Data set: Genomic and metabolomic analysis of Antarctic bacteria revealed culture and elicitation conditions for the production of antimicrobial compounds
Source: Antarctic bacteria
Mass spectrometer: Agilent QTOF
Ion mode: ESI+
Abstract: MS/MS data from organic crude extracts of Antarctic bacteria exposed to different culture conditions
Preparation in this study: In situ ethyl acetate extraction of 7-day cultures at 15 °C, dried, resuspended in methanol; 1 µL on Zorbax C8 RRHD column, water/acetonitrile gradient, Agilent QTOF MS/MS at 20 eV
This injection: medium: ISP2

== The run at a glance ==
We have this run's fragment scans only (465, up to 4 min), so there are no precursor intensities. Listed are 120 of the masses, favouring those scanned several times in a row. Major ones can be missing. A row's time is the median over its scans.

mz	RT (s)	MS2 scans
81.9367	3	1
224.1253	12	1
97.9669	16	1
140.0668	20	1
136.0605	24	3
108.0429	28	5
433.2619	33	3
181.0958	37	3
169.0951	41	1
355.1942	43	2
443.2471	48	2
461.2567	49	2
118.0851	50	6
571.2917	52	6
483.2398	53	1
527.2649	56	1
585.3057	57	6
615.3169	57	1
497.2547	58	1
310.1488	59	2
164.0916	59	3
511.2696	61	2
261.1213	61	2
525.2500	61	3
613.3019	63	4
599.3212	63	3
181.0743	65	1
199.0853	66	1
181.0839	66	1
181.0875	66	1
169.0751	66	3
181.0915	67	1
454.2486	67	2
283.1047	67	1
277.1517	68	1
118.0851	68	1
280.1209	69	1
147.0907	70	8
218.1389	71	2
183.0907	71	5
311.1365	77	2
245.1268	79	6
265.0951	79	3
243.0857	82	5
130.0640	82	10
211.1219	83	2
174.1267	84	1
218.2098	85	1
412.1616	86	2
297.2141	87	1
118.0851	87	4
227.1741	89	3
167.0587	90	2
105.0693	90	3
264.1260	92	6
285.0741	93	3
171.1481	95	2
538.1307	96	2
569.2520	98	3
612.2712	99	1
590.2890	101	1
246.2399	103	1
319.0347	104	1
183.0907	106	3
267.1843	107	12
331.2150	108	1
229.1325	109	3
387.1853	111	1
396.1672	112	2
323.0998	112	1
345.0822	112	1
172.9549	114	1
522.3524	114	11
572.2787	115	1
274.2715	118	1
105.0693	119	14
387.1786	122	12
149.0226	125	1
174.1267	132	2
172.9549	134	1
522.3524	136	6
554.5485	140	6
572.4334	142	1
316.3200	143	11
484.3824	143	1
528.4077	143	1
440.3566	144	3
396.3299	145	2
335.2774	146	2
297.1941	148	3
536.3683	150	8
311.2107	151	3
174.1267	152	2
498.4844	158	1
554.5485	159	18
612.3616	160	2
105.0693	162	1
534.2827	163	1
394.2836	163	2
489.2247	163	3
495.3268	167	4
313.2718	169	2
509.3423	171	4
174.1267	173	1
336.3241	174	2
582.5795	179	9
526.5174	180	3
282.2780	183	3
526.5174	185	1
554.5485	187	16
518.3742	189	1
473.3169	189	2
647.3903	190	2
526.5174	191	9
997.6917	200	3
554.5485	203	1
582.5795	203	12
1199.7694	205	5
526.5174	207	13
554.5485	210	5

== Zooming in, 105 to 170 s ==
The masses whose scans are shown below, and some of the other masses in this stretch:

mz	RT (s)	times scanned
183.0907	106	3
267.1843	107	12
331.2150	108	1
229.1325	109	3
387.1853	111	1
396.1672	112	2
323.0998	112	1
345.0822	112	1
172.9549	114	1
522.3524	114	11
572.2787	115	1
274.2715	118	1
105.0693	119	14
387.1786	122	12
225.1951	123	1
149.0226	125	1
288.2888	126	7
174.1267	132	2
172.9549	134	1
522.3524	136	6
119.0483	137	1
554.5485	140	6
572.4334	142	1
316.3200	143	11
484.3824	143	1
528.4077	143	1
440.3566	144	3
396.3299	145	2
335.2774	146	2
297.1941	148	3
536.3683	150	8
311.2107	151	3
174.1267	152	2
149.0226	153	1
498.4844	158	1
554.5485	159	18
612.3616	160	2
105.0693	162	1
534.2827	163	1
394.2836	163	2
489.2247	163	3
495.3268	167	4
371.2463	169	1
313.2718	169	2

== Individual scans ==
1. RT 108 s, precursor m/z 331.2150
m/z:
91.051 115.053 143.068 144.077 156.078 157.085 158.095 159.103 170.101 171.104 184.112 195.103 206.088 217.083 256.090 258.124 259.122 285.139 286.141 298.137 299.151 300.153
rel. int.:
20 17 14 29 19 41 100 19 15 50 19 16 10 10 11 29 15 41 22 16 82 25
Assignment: Tentative composition C23H27N2+. This scan alone may not settle the call. Some main peaks are unassigned, so the spectrum may be mixed.

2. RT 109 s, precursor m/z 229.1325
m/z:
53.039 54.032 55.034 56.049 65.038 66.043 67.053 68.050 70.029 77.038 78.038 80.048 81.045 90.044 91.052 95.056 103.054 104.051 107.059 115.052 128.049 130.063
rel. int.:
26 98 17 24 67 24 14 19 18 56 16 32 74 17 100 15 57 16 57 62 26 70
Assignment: Likely formula C14H16N2O ([M+H]+, ion C14H17N2O+). (p = 0.79).
Peak formulas, by exact mass: 130.063 C9H8N+ (loss of C5H9NO); 128.049 C9H6N+; 115.052 C9H7+; 107.059 C6H7N2+; 104.051 C7H6N+; 103.054 C8H7+; 91.052 C7H7+; 81.045 C4H5N2+; 80.048 C5H6N+; 77.038 C6H5+; 70.029 C3H4NO+; 68.050 C4H6N+; 67.053 C5H7+; 65.038 C5H5+; 56.049 C3H6N+; 54.032 C3H4N+; 53.039 C4H5+
Chance of each structure for C14H16N2O [M+H]+: 1-(3-cyclopropylimidazol-4-yl)-2-phenylethanol, OC(Cc1ccccc1)c1cncn1C1CC1 0.13; other 0.87

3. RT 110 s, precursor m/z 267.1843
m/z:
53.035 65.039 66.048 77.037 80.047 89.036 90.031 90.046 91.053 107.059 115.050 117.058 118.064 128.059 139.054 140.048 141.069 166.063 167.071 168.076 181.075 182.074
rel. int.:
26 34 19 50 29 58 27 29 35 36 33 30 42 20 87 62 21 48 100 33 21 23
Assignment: Tentative composition C18H23N2+. (p = 0.59).
Peak formulas, by exact mass: 181.075 C12H9N2+ (loss of C6H14); 141.069 C11H9+; 140.048 C10H6N+; 139.054 C11H7+; 118.064 C8H8N+; 107.059 C6H7N2+; 91.053 C7H7+; 77.037 C6H5+; 65.039 C5H5+
Chance of each structure for C18H22N2 [M+H]+: 1-N-cyclohexyl-4-N-phenylbenzene-1,4-diamine, c1ccc(Nc2ccc(NC3CCCCC3)cc2)cc1 0.07; 4-N-cyclohexyl-4-N-phenylbenzene-1,4-diamine, Nc1ccc(N(c2ccccc2)C2CCCCC2)cc1 0.04; other 0.89

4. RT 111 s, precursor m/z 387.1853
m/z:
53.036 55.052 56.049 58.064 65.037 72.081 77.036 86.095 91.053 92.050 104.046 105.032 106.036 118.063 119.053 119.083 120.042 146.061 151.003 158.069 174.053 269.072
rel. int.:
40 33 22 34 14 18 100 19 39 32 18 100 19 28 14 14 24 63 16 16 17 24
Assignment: Fragments with one fitting formula: 92.050 C6H6N+, 86.095 C5H12N+, 72.081 C4H10N+, 58.064 C3H8N+, 56.049 C3H6N+, 55.052 C4H7+. Possible markers: 86.095 (leucine or isoleucine immonium).

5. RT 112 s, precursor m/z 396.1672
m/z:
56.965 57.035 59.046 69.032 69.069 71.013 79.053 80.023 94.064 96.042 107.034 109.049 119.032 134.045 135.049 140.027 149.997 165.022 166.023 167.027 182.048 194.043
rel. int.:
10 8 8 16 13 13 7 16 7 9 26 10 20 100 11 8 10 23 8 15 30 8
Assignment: Fragments with one fitting formula: 166.023 C6H4N3O3+, 71.013 C3H3O2+, 69.069 C5H9+.

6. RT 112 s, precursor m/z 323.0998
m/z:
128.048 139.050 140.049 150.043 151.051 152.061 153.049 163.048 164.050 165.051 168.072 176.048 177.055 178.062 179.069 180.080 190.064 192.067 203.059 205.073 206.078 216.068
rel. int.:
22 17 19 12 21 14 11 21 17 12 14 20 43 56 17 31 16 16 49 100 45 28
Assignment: Not annotated.

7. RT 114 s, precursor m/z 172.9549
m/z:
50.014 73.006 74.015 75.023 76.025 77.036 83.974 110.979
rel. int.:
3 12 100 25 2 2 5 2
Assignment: Likely inorganic or metal-containing ion. This scan alone may not settle the call. (p = 0.69)

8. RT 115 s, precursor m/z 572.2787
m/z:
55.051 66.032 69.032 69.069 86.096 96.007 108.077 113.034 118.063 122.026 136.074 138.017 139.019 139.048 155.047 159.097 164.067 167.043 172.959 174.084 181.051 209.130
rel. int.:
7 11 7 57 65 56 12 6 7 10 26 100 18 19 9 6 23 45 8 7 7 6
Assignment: Fragments with one fitting formula: 86.096 C5H12N+, 69.069 C5H9+. Possible markers: 86.096 (leucine or isoleucine immonium).

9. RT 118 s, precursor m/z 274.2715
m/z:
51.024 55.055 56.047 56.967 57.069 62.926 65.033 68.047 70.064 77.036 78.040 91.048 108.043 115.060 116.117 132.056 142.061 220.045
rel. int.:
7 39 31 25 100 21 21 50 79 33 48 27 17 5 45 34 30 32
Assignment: Tentative composition C16H36NO2+. Some main peaks are unassigned, so the spectrum may be mixed.

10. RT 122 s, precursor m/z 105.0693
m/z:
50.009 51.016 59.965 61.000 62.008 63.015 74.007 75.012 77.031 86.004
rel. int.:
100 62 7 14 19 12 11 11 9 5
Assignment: The ion is C8H9+. Some main peaks are unassigned, so the spectrum may be mixed.

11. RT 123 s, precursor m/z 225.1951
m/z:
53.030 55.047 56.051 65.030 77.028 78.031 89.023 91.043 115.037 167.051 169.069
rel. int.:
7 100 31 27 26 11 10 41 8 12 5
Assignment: The ion is C13H25N2O+. This scan alone may not settle the call. Some main peaks are unassigned, so the spectrum may be mixed.

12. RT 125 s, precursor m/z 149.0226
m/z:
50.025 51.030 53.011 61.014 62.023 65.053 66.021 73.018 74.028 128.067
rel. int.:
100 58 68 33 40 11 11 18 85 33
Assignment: Tentative composition C8H5O3+. Some main peaks are unassigned, so the spectrum may be mixed.

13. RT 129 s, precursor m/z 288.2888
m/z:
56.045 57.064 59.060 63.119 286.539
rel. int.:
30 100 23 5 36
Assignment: Tentative composition C17H38NO2+. Some main peaks are unassigned, so the spectrum may be mixed.

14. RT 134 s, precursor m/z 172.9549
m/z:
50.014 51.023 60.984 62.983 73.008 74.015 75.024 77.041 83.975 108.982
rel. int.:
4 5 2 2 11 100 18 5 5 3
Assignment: Ranked ion formulas (unconfirmed): C7H3Cl2O+, score 0.83.

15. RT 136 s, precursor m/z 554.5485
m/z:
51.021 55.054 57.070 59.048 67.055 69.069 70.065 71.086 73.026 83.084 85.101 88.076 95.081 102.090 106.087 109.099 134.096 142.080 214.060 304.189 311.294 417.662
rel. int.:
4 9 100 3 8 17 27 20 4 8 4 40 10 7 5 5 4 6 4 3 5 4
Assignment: Tentative composition C35H72NO3+. (p = 0.88).
Peak formulas, by exact mass: 311.294 C20H39O2+; 83.084 C6H11+; 71.086 C5H11+; 69.069 C5H9+; 67.055 C5H7+; 57.070 C4H9+; 55.054 C4H7+

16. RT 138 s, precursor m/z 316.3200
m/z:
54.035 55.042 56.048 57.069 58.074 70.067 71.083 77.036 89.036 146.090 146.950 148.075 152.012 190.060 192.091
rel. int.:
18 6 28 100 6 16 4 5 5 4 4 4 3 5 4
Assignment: Likely formula C19H41NO2 ([M+H]+, ion C19H42NO2+). (p = 0.84).
Peak formulas, by exact mass: 57.069 C4H9+; 56.048 C3H6N+; 54.035 C3H4N+
Chance of each structure for C19H41NO2 [M+H]+: 2-[2-hydroxyethyl(pentadecyl)amino]ethanol, CCCCCCCCCCCCCCCN(CCO)CCO 0.33; other 0.67

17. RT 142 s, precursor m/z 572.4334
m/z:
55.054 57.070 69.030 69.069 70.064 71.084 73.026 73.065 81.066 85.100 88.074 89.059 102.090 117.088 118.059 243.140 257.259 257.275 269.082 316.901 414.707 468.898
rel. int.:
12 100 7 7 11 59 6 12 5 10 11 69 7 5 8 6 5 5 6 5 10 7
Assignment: [M+NH4]+ of C28H58O10; a weak lead is CCCCCCCCCCOCCOCCOCCOCCOCCOCCOCCOCCOCCO or something close to it. (p = 0.54).
Peak formulas, by exact mass: 89.059 C4H9O2+; 85.100 C6H13+; 73.065 C4H9O+; 71.084 C5H11+; 69.069 C5H9+; 57.070 C4H9+; 55.054 C4H7+

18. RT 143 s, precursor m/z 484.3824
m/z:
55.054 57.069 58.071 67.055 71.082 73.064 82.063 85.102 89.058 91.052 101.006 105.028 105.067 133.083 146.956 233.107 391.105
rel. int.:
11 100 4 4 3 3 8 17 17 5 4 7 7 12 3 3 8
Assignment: Likely formula C24H50O8 ([M+NH4]+, ion C24H54NO8+). This scan alone may not settle the call. (p = 0.89).
Peak formulas, by exact mass: 89.058 C4H9O2+; 85.102 C6H13+; 57.069 C4H9+; 55.054 C4H7+
Chance of each structure for C24H50O8 [M+NH4]+: CCCCCCCCCCOCCOCCOCCOCCOCCOCCOCCO 0.39; other 0.61

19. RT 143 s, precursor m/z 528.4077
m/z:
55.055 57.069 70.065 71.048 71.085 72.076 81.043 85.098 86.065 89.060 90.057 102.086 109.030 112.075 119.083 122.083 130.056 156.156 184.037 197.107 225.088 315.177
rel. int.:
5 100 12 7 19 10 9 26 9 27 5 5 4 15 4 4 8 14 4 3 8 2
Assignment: Likely CCCCCCCCCCOCCOCCOCCOCCOCCOCCOCCOCCO or a close isomer (C26H54O9, [M+NH4]+). (p = 0.73).
Peak formulas, by exact mass: 89.060 C4H9O2+; 71.085 C5H11+; 71.048 C4H7O+; 57.069 C4H9+; 55.055 C4H7+

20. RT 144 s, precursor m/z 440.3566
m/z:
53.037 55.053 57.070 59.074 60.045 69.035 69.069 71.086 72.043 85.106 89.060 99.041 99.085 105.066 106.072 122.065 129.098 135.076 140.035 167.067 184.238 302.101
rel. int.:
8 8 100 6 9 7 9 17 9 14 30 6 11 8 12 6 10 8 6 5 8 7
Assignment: Likely formula C22H46O7 ([M+NH4]+, ion C22H50NO7+). (p = 0.72).
Peak formulas, by exact mass: 89.060 C4H9O2+; 71.086 C5H11+; 69.069 C5H9+; 69.035 C4H5O+; 57.070 C4H9+; 55.053 C4H7+; 53.037 C4H5+
Chance of each structure for C22H46O7 [M+NH4]+: CCCCCCCCCCOCCOCCOCCOCCOCCOCCO 0.39; other 0.61

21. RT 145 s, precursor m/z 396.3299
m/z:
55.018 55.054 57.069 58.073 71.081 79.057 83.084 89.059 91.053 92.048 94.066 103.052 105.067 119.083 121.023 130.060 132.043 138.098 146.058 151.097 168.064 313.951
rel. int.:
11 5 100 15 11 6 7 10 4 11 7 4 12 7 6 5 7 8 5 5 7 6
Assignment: Likely formula C20H42O6 ([M+NH4]+, ion C20H46NO6+). This scan alone may not settle the call. (p = 0.71).
Peak formulas, by exact mass: 151.097 C6H15O4+; 103.052 C8H7+; 91.053 C7H7+; 89.059 C4H9O2+; 83.084 C6H11+; 57.069 C4H9+; 55.054 C4H7+; 55.018 C3H3O+
Chance of each structure for C20H42O6 [M+NH4]+: 2-[2-[2-[2-(2-decoxyethoxy)ethoxy]ethoxy]ethoxy]ethanol, CCCCCCCCCCOCCOCCOCCOCCOCCO 0.27; 2-[2-[12-[2-(2-hydroxyethoxy)ethoxy]dodecoxy]ethoxy]ethanol, OCCOCCOCCCCCCCCCCCCOCCOCCO 0.06; other 0.67

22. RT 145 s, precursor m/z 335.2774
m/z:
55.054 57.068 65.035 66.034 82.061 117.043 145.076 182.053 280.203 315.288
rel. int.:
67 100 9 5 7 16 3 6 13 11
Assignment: Likely formula C18H38O5 ([M+H]+, ion C18H39O5+). (p = 0.92). Likely class: Organooxygen compounds. This scan alone may not settle the call.
Peak formulas, by exact mass: 57.068 C4H9+; 55.054 C4H7+
Chance of each structure for C18H38O5 [M+H]+: 2-[2-[2-(2-decoxyethoxy)ethoxy]ethoxy]ethanol, CCCCCCCCCCOCCOCCOCCOCCO 0.42; 2-[2-[2-[2-(3-methylnonoxy)ethoxy]ethoxy]ethoxy]ethanol, CCCCCCC(C)CCOCCOCCOCCOCCO 0.05; other 0.53

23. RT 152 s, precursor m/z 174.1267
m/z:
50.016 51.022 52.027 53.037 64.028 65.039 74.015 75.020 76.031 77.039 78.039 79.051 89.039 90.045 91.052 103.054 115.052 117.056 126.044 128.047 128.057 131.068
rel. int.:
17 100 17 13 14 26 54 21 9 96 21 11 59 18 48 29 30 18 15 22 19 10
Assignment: [M+H]+ of C12H15N; best candidate, uncertain: 2,2,4-Trimethyl-1,2-dihydroquinoline, CC1=CC(C)(C)Nc2ccccc21. (p = 0.54).
Peak formulas, by exact mass: 115.052 C9H7+ (loss of C3H9N); 103.054 C8H7+ (loss of C4H9N); 89.039 C7H5+ (loss of C5H11N); 77.039 C6H5+ (loss of C6H11N); 65.039 C5H5+; 53.037 C4H5+; 51.022 C4H3+
Chance of each structure for C12H15N [M+H]+: 2,2,4-Trimethyl-1,2-dihydroquinoline, CC1=CC(C)(C)Nc2ccccc21 0.54; other 0.46

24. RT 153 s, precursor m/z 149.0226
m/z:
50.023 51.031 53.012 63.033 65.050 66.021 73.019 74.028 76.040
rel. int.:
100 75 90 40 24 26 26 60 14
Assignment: Tentative composition C8H5O3+. Some main peaks are unassigned, so the spectrum may be mixed.

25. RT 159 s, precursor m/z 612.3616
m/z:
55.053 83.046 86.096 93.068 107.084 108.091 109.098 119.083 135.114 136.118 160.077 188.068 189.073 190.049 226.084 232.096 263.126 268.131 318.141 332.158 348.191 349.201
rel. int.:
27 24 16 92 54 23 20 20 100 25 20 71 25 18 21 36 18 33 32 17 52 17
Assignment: Fragments with one fitting formula: 86.096 C5H12N+, 55.053 C4H7+. Possible markers: 86.096 (leucine or isoleucine immonium).

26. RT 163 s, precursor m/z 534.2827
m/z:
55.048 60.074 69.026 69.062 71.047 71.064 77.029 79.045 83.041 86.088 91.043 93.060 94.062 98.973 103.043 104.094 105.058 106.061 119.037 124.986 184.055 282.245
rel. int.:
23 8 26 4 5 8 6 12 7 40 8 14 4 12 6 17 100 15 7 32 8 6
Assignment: Tentative composition C35H37N2O3+. What was isolated is the M+1 isotope of that ion.

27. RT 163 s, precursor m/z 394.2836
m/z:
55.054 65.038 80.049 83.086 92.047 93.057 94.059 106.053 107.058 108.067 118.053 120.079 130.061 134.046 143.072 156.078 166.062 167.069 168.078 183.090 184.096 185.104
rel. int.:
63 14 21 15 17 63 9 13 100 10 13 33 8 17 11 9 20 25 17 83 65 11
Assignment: Fragments with one fitting formula: 83.086 C6H11+, 55.054 C4H7+.

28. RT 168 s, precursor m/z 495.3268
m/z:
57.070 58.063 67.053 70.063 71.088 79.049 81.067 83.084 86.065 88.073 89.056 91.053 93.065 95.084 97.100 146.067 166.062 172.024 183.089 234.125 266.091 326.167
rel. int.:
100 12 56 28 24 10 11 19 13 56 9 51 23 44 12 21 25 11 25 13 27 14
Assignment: Tentative composition C28H47O7+. This scan alone may not settle the call. (p = 0.78).
Peak formulas, by exact mass: 97.100 C7H13+; 95.084 C7H11+; 91.053 C7H7+; 83.084 C6H11+; 67.053 C5H7+; 57.070 C4H9+

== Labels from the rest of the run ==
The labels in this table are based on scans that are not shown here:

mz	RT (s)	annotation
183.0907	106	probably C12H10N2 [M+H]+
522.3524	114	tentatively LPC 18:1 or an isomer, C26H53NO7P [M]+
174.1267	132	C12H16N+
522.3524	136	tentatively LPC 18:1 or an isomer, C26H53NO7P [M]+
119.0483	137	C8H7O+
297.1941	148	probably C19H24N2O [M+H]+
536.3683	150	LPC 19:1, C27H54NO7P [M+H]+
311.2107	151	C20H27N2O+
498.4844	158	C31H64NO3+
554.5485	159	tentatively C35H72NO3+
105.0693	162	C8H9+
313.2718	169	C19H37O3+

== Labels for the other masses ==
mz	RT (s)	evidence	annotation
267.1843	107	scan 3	tentatively C18H23N2+
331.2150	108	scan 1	tentatively C23H27N2+ (the spectrum may be mixed)
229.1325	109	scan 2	probably C14H16N2O [M+H]+
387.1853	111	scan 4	unassigned
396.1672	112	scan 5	unassigned
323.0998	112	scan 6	unassigned
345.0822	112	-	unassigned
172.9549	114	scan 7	probably an inorganic or metal-containing ion
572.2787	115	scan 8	unassigned
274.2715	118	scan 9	tentatively C16H36NO2+ (the spectrum may be mixed)
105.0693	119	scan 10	probably C8H9+ (the spectrum may be mixed)
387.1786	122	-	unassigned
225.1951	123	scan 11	probably C13H25N2O+ (the spectrum may be mixed)
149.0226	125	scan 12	tentatively C8H5O3+ (the spectrum may be mixed)
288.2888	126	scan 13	tentatively C17H38NO2+ (the spectrum may be mixed)
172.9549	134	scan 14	unassigned
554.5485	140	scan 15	tentatively C35H72NO3+
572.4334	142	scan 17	tentatively CCCCCCCCCCOCCOCCOCCOCCOCCOCCOCCOCCOCCO or an isomer, C28H58O10 [M+NH4]+, usually a lab contaminant
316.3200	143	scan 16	probably C19H41NO2 [M+H]+
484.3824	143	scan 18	probably C24H50O8 [M+NH4]+, in a PEG-type series, so probably a contaminant
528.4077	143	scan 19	likely CCCCCCCCCCOCCOCCOCCOCCOCCOCCOCCOCCO or an isomer, C26H54O9 [M+NH4]+, usually a lab contaminant
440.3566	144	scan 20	probably C22H46O7 [M+NH4]+, in a PEG-type series, so probably a contaminant
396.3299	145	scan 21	probably C20H42O6 [M+NH4]+, in a PEG-type series, so probably a contaminant
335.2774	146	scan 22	probably C18H38O5 [M+H]+
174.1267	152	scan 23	tentatively 2,2,4-Trimethyl-1,2-dihydroquinoline, C12H15N [M+H]+, usually a lab contaminant
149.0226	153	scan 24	tentatively C8H5O3+ (the spectrum may be mixed)
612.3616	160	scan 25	unassigned
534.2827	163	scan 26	perhaps an isotope peak of C35H37N2O3+
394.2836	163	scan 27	unassigned
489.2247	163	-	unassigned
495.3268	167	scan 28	tentatively C28H47O7+
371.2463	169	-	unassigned